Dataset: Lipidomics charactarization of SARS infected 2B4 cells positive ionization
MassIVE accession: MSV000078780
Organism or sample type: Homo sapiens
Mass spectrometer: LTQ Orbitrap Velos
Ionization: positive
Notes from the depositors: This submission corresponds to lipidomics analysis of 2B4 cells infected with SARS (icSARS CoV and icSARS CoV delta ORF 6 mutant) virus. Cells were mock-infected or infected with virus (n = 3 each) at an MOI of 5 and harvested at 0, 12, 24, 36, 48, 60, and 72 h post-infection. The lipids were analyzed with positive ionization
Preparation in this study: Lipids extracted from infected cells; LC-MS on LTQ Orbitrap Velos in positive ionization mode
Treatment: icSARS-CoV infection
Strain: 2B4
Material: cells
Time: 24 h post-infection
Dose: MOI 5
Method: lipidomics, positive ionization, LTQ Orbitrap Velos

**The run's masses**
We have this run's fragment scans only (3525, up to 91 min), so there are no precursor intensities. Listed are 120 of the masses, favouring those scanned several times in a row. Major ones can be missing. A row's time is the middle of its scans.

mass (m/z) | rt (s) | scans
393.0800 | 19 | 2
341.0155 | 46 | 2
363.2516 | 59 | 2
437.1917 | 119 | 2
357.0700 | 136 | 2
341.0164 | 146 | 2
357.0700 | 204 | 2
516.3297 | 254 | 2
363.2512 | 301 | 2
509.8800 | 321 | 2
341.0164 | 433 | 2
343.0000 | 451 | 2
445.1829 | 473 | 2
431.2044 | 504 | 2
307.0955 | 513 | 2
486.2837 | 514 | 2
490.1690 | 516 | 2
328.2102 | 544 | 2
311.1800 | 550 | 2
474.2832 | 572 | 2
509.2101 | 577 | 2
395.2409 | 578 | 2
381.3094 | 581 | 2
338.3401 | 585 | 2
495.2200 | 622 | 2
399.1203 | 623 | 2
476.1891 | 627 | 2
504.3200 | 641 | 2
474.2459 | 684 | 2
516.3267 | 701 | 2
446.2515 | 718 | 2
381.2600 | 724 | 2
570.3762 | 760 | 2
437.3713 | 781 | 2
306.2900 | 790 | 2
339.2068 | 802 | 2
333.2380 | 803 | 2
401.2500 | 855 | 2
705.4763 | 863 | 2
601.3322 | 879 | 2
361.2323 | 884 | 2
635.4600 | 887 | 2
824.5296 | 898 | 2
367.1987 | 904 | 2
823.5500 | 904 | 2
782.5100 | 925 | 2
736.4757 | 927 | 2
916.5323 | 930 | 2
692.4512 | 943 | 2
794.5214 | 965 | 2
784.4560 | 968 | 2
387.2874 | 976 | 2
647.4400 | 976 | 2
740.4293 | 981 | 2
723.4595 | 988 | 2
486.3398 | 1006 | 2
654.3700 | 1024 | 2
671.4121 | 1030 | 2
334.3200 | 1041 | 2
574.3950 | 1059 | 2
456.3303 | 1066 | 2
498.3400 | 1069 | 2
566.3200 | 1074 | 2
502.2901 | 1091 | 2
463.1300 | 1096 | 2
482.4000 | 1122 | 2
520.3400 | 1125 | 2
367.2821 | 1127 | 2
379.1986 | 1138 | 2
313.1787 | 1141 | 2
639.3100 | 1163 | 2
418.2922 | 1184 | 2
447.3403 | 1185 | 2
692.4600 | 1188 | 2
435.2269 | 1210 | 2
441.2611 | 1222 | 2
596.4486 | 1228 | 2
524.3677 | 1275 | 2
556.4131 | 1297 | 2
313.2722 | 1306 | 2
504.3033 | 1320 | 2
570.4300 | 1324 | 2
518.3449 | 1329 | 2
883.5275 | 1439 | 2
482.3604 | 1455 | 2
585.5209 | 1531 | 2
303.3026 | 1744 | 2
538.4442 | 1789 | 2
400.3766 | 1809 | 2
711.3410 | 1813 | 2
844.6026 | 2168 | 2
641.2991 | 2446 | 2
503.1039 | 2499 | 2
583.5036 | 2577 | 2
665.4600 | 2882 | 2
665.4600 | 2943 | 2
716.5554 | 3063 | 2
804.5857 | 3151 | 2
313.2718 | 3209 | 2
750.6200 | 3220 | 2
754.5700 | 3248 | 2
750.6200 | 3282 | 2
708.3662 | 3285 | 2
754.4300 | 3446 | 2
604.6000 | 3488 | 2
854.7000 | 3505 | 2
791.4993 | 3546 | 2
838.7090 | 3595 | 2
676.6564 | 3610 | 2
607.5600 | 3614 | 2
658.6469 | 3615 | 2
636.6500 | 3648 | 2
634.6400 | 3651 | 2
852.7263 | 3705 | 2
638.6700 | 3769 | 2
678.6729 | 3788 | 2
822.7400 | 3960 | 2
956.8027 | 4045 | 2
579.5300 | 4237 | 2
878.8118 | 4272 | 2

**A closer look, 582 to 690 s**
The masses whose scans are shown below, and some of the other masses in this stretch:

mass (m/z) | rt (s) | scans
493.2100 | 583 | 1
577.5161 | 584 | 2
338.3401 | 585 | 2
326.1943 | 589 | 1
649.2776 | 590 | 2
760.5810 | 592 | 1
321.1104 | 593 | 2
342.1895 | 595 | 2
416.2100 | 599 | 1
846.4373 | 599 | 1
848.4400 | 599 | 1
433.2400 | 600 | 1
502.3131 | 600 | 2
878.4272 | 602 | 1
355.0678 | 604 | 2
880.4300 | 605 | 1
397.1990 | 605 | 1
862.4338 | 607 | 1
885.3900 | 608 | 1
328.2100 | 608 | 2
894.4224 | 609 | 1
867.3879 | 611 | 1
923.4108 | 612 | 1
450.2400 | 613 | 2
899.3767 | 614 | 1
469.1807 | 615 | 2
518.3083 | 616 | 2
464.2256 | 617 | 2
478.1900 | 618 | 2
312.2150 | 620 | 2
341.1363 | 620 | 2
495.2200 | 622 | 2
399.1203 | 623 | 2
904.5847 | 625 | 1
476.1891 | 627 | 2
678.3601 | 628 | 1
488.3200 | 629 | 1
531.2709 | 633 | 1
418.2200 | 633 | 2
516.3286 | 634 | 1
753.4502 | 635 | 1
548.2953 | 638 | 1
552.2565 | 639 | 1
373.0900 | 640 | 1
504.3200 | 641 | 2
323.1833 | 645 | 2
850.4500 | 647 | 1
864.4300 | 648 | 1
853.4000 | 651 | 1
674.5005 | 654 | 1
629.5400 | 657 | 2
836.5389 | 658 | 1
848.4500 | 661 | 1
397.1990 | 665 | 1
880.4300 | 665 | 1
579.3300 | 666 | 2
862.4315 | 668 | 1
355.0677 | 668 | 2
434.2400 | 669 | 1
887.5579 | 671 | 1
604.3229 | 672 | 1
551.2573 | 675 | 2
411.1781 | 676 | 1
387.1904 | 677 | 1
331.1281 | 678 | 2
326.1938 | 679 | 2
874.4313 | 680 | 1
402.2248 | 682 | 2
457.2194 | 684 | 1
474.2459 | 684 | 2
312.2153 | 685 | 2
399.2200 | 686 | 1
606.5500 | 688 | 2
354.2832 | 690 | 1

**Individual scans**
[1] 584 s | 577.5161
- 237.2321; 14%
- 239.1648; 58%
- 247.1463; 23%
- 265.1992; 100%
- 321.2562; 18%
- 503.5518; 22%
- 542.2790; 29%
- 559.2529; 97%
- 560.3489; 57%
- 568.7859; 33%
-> The ion is C37H69O4+. A better scan would help confirm this.

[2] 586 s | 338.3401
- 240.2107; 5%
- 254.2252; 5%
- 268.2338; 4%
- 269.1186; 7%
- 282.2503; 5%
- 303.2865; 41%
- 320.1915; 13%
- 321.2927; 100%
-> The ion is C22H44NO+. A better scan would help confirm this. Some main peaks are unassigned, so the spectrum may be mixed.

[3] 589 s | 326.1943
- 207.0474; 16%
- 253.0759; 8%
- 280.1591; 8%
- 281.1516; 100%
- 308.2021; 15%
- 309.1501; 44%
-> The ion is C17H28NO5+. A better scan would help confirm this. Some main peaks are unassigned, so the spectrum may be mixed.

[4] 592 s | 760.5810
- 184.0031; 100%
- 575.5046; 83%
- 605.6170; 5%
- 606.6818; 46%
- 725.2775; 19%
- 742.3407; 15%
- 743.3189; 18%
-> Best ion formula, uncertain: C42H83NO8P+.

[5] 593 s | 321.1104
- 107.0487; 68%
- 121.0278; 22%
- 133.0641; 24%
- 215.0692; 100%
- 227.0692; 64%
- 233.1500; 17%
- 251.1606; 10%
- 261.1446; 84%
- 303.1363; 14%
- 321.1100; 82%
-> C20H17O4+; most likely C20H16O4 as [M+H]+. No structure assigned. Confidence 0.82.
Annotated peaks: 321.1100 = precursor; 227.0692 = C14H11O3+ (loss of C6H6O); 215.0692 = C13H11O3+; 133.0641 = C9H9O+; 121.0278 = C7H5O2+; 107.0487 = C7H7O+

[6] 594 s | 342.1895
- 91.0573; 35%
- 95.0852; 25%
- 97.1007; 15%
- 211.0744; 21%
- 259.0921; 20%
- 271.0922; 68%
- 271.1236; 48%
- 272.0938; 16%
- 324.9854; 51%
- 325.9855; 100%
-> Small ions: 97.1007 C7H13+, 95.0852 C7H11+.

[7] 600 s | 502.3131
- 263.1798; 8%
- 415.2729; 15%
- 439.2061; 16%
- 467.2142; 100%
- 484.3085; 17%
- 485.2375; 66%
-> The ion is C29H44NO6+. A better scan would help confirm this. Some main peaks are unassigned, so the spectrum may be mixed.

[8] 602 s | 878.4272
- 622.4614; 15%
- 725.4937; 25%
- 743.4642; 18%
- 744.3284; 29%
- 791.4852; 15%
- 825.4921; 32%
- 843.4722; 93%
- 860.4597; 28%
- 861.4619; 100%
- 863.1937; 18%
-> Best ion formula, uncertain: C48H64NO14+. This ion alone may not settle the call. Some main peaks are unassigned, so the spectrum may be mixed.

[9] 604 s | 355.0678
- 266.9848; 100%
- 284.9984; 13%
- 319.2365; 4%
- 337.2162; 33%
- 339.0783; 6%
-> Likely siloxane background ion. A better scan would help confirm this. Confidence 0.93.

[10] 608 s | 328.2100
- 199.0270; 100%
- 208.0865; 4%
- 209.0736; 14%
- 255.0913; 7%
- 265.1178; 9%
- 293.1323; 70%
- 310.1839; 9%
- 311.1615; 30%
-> The ion is C17H30NO5+. A better scan would help confirm this. Some main peaks are unassigned, so the spectrum may be mixed.

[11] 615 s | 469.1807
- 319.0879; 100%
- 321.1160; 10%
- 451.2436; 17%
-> Best ion formula, uncertain: C24H30NaO8+. A better scan would help confirm this. Some main peaks are unassigned, so the spectrum may be mixed.

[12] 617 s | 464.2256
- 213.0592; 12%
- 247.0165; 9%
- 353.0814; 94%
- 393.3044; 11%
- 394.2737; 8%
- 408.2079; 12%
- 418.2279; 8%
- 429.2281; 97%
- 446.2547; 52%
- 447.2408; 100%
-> Best ion formula, uncertain: C24H34NO8+. This ion alone may not settle the call. Some main peaks are unassigned, so the spectrum may be mixed.

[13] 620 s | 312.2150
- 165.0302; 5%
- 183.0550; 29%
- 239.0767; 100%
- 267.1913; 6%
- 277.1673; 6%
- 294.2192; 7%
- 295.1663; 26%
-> The ion is C17H30NO4+. A better scan would help confirm this. Some main peaks are unassigned, so the spectrum may be mixed.

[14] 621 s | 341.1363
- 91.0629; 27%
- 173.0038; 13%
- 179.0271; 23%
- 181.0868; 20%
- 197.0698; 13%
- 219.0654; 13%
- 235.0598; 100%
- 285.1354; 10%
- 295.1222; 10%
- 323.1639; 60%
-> Best ion formula, uncertain: C20H21O5+. Some main peaks are unassigned, so the spectrum may be mixed.

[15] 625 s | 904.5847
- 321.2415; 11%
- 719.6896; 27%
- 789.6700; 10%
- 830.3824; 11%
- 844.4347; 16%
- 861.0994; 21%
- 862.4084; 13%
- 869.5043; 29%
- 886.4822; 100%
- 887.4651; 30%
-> Best ion formula, uncertain: C47H87NO13P+. A better scan would help confirm this. Some main peaks are unassigned, so the spectrum may be mixed.

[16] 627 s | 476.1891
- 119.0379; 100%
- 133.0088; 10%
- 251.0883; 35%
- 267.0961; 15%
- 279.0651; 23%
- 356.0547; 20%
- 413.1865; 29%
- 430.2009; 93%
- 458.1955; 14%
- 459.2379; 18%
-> Best ion formula, uncertain: C24H30NO9+. A better scan would help confirm this.

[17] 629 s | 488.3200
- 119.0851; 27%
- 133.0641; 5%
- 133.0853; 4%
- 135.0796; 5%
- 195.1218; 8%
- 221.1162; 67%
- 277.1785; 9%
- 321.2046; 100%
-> Small ions: 135.0796 C9H11O+, 119.0851 C9H11+.

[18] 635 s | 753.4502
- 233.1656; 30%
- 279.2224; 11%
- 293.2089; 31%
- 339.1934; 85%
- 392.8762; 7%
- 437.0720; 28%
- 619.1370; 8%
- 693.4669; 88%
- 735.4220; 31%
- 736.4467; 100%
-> Ranked ion formulas (unconfirmed): C37H70O13P+, score 0.29.

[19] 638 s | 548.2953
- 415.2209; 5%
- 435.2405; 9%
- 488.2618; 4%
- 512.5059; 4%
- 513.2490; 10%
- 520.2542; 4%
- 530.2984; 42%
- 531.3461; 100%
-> Best ion formula, uncertain: C33H42NO6+. A better scan would help confirm this. Some main peaks are unassigned, so the spectrum may be mixed.

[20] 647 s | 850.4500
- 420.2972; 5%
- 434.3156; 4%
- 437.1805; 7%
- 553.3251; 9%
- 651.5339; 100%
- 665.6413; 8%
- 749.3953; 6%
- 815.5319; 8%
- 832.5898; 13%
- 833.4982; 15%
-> Best ion formula, uncertain: C42H69NNaO15+. A better scan would help confirm this. Some main peaks are unassigned, so the spectrum may be mixed.

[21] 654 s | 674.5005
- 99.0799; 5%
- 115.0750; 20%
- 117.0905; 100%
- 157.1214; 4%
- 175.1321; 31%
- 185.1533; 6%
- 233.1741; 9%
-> [M+NH4]+ of C33H68O12, probably PPG (11), CC(O)COC(C)COC(C)COC(C)COC(C)COC(C)COC(C)COC(C)COC(C)COC(C)COC(C)CO. Confidence 0.70. Class: Organooxygen compounds.
Possible structures for C33H68O12 [M+NH4]+ (probability): 70% PPG (11), CC(O)COC(C)COC(C)COC(C)COC(C)COC(C)COC(C)COC(C)COC(C)COC(C)COC(C)CO; 30% something else
Annotated peaks: 233.1741 = C12H25O4+; 185.1533 = C11H21O2+; 175.1321 = C9H19O3+; 157.1214 = C9H17O2+; 117.0905 = C6H13O2+; 115.0750 = C6H11O2+; 99.0799 = C6H11O+

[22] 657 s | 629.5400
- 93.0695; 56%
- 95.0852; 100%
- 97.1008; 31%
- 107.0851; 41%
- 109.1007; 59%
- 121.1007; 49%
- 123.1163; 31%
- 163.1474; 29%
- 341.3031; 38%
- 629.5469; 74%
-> Small ions: 163.1474 C12H19+, 123.1163 C9H15+, 121.1007 C9H13+, 109.1007 C8H13+, 107.0851 C8H11+, 97.1008 C7H13+, 95.0852 C7H11+, 93.0695 C7H9+.

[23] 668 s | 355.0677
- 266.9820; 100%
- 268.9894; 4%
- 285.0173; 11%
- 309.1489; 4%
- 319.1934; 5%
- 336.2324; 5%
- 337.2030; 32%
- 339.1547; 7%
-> Likely siloxane background ion. A better scan would help confirm this. Confidence 0.93.

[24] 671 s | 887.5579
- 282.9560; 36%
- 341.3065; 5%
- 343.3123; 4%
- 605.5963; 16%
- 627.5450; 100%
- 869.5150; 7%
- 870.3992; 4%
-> Probably PI 36:1, C45H85O13P, as [M+Na]+. A better scan would help confirm this. Confidence 0.72.

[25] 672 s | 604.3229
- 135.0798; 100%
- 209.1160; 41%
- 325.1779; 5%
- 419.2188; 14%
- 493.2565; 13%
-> [M+NH4]+ of C36H42O7, probably CC(C)(c1ccc(O)cc1)c1ccc(OCC(O)COc2ccc(C(C)(C)c3ccc(OCC(O)CO)cc3)cc2)cc1. Confidence 0.75. Class: Benzene and substituted derivatives.
Possible structures for C36H42O7 [M+NH4]+ (probability): 75% CC(C)(c1ccc(O)cc1)c1ccc(OCC(O)COc2ccc(C(C)(C)c3ccc(OCC(O)CO)cc3)cc2)cc1; 4% CC(C)(c1ccc(OCC(O)CO)cc1)c1ccc(Oc2ccc(C(C)(C)c3ccc(OCC(O)CO)cc3)cc2)cc1; 21% something else
Annotated peaks: 493.2565 = C30H37O6+; 419.2188 = C27H31O4+; 325.1779 = C21H25O3+; 209.1160 = C12H17O3+; 135.0798 = C9H11O+

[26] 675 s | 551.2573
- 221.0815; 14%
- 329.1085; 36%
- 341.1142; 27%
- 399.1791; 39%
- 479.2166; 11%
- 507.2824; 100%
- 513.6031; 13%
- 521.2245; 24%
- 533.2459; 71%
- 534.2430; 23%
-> Best ion formula, uncertain: C30H40NaO8+. A better scan would help confirm this.

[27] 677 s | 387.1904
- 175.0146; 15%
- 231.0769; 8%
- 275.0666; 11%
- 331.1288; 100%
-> Ranked ion formulas (unconfirmed): C19H32O6P+, score 0.33. Precursor loses C4H8 to 331.1288.

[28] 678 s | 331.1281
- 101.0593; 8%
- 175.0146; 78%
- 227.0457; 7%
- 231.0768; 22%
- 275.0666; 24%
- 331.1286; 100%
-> Best ion formula, uncertain: C15H24O6P+. Confidence 0.50.
Possible structures for C15H23O6P [M+H]+ (probability): 15% CCCCOP(=O)(OCC1(CO)COC1)Oc1ccccc1 (in silico); 85% something else
Annotated peaks: 331.1286 = precursor; 275.0666 = C11H16O6P+ (loss of C4H8); 231.0768 = C10H16O4P+; 227.0457 = C10H12O4P+; 175.0146 = C6H8O4P+; 101.0593 = C5H9O2+

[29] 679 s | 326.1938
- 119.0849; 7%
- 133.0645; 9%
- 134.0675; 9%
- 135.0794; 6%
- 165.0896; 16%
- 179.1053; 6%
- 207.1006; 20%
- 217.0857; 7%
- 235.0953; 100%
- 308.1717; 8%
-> The ion is C17H28NO5+. A better scan would help confirm this.

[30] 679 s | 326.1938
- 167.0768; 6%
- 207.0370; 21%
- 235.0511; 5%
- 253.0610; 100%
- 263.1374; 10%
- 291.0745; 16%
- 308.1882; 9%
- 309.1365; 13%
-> The ion is C17H28NO5+. A better scan would help confirm this. Some main peaks are unassigned, so the spectrum may be mixed.

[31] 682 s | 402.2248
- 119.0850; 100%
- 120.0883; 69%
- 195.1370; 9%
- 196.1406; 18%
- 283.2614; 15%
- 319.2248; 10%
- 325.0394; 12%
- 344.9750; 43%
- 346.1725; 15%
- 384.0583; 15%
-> C23H32NO5+; most likely C23H28O5 as [M+NH4]+. No structure assigned.

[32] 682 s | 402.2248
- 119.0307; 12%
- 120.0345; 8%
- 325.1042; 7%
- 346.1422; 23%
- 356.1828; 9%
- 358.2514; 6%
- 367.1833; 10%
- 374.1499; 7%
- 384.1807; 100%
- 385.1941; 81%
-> Best ion formula, uncertain: C23H32NO5+. A better scan would help confirm this. Some main peaks are unassigned, so the spectrum may be mixed.

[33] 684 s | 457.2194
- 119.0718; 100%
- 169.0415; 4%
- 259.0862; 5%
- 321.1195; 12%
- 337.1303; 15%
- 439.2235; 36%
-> Best ion formula, uncertain: C26H33O7+. This ion alone may not settle the call. Some main peaks are unassigned, so the spectrum may be mixed.

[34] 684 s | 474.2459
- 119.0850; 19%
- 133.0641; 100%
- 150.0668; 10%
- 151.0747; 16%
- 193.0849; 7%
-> Best ion formula, uncertain: C26H36NO7+. A better scan would help confirm this. Confidence 0.72.
Annotated peaks: 193.0849 = C11H13O3+; 151.0747 = C9H11O2+; 133.0641 = C9H9O+; 119.0850 = C9H11+

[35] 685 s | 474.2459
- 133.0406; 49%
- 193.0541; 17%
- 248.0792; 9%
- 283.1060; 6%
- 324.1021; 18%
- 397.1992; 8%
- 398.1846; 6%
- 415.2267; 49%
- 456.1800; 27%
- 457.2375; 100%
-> Best ion formula, uncertain: C26H36NO7+. A better scan would help confirm this. Some main peaks are unassigned, so the spectrum may be mixed.

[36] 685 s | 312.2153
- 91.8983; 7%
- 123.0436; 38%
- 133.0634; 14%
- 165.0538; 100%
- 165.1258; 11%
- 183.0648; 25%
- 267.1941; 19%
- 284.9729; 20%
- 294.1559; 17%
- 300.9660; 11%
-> C17H30NO4+; most likely C17H26O4 as [M+NH4]+. No structure assigned. Confidence 0.82.
Annotated peaks: 267.1941 = C16H27O3+ (loss of CH3NO); 183.0648 = C9H11O4+; 165.1258 = C11H17O+; 165.0538 = C9H9O3+; 133.0634 = C9H9O+; 123.0436 = C7H7O2+

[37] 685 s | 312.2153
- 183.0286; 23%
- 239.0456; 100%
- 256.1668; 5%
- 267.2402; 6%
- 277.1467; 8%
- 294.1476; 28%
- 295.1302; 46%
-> Best ion formula, uncertain: C17H30NO4+. Some main peaks are unassigned, so the spectrum may be mixed.

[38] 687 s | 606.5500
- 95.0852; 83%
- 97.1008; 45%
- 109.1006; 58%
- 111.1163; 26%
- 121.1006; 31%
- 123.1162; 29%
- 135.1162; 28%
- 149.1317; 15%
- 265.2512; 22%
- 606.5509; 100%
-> Small ions: 149.1317 C11H17+, 135.1162 C10H15+, 123.1162 C9H15+, 121.1006 C9H13+, 111.1163 C8H15+, 109.1006 C8H13+, 97.1008 C7H13+, 95.0852 C7H11+.

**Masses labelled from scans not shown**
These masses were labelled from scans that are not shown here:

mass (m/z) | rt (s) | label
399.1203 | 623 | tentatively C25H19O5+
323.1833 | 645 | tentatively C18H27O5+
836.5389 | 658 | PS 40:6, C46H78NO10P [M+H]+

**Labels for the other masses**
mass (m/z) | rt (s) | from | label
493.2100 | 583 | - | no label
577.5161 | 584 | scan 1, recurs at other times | probably C37H69O4+ (perhaps background, or a peak's tail)
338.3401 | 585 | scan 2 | probably C22H44NO+ (the spectrum may be mixed)
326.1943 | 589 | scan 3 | probably C17H28NO5+ (the spectrum may be mixed)
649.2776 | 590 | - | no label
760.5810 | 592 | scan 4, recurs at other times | tentatively C42H83NO8P+ (perhaps background, or a peak's tail)
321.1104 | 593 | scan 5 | probably C20H16O4 [M+H]+
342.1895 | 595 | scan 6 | no label
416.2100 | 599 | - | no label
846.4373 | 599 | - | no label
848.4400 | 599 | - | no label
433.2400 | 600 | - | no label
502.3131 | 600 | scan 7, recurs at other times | probably C29H44NO6+ (the spectrum may be mixed) (perhaps background, or a peak's tail)
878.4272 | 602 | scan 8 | tentatively C48H64NO14+ (the spectrum may be mixed)
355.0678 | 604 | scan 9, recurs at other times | probably a siloxane background ion (perhaps background, or a peak's tail)
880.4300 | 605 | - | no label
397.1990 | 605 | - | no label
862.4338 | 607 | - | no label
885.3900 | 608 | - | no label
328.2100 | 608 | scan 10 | probably C17H30NO5+ (the spectrum may be mixed)
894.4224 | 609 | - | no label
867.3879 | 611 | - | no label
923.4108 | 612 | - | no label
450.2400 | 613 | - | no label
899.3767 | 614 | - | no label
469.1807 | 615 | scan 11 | tentatively C24H30NaO8+ (the spectrum may be mixed)
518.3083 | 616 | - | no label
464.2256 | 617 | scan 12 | tentatively C24H34NO8+ (the spectrum may be mixed)
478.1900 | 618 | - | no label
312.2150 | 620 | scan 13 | probably C17H30NO4+ (the spectrum may be mixed)
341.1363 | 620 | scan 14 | tentatively C20H21O5+ (the spectrum may be mixed)
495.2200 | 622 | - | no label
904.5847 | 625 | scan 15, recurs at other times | tentatively C47H87NO13P+ (the spectrum may be mixed) (perhaps background, or a peak's tail)
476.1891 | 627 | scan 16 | tentatively C24H30NO9+
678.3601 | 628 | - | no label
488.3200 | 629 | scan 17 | no label
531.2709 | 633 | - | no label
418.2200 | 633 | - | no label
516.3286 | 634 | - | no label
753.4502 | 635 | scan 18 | no label
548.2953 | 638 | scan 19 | tentatively C33H42NO6+ (the spectrum may be mixed)
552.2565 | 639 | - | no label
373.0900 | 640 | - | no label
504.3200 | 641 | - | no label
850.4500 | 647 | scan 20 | tentatively C42H69NNaO15+ (the spectrum may be mixed)
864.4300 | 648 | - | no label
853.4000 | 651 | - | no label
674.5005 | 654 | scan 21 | likely PPG (11), C33H68O12 [M+NH4]+, usually a lab contaminant
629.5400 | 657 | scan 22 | no label
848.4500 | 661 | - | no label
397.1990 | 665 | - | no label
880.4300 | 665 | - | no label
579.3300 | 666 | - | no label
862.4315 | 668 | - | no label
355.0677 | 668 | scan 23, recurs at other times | probably a siloxane background ion (perhaps background, or a peak's tail)
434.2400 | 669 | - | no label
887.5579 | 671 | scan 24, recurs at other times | likely PI 36:1, C45H85O13P [M+Na]+ (perhaps background, or a peak's tail)
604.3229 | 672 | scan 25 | likely CC(C)(c1ccc(O)cc1)c1ccc(OCC(O)COc2ccc(C(C)(C)c3ccc(OCC(O)CO)cc3)cc2)cc1, C36H42O7 [M+NH4]+, usually a lab contaminant
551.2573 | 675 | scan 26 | tentatively C30H40NaO8+
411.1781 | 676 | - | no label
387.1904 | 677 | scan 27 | no label
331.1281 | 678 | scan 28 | tentatively C15H24O6P+
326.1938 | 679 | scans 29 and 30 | probably C17H28NO5+
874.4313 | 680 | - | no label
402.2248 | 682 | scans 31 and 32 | probably C23H28O5 [M+NH4]+
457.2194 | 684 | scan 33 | tentatively C26H33O7+ (the spectrum may be mixed)
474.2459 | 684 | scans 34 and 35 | tentatively C26H36NO7+
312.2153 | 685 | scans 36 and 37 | probably C17H26O4 [M+NH4]+
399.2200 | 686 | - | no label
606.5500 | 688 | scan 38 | no label
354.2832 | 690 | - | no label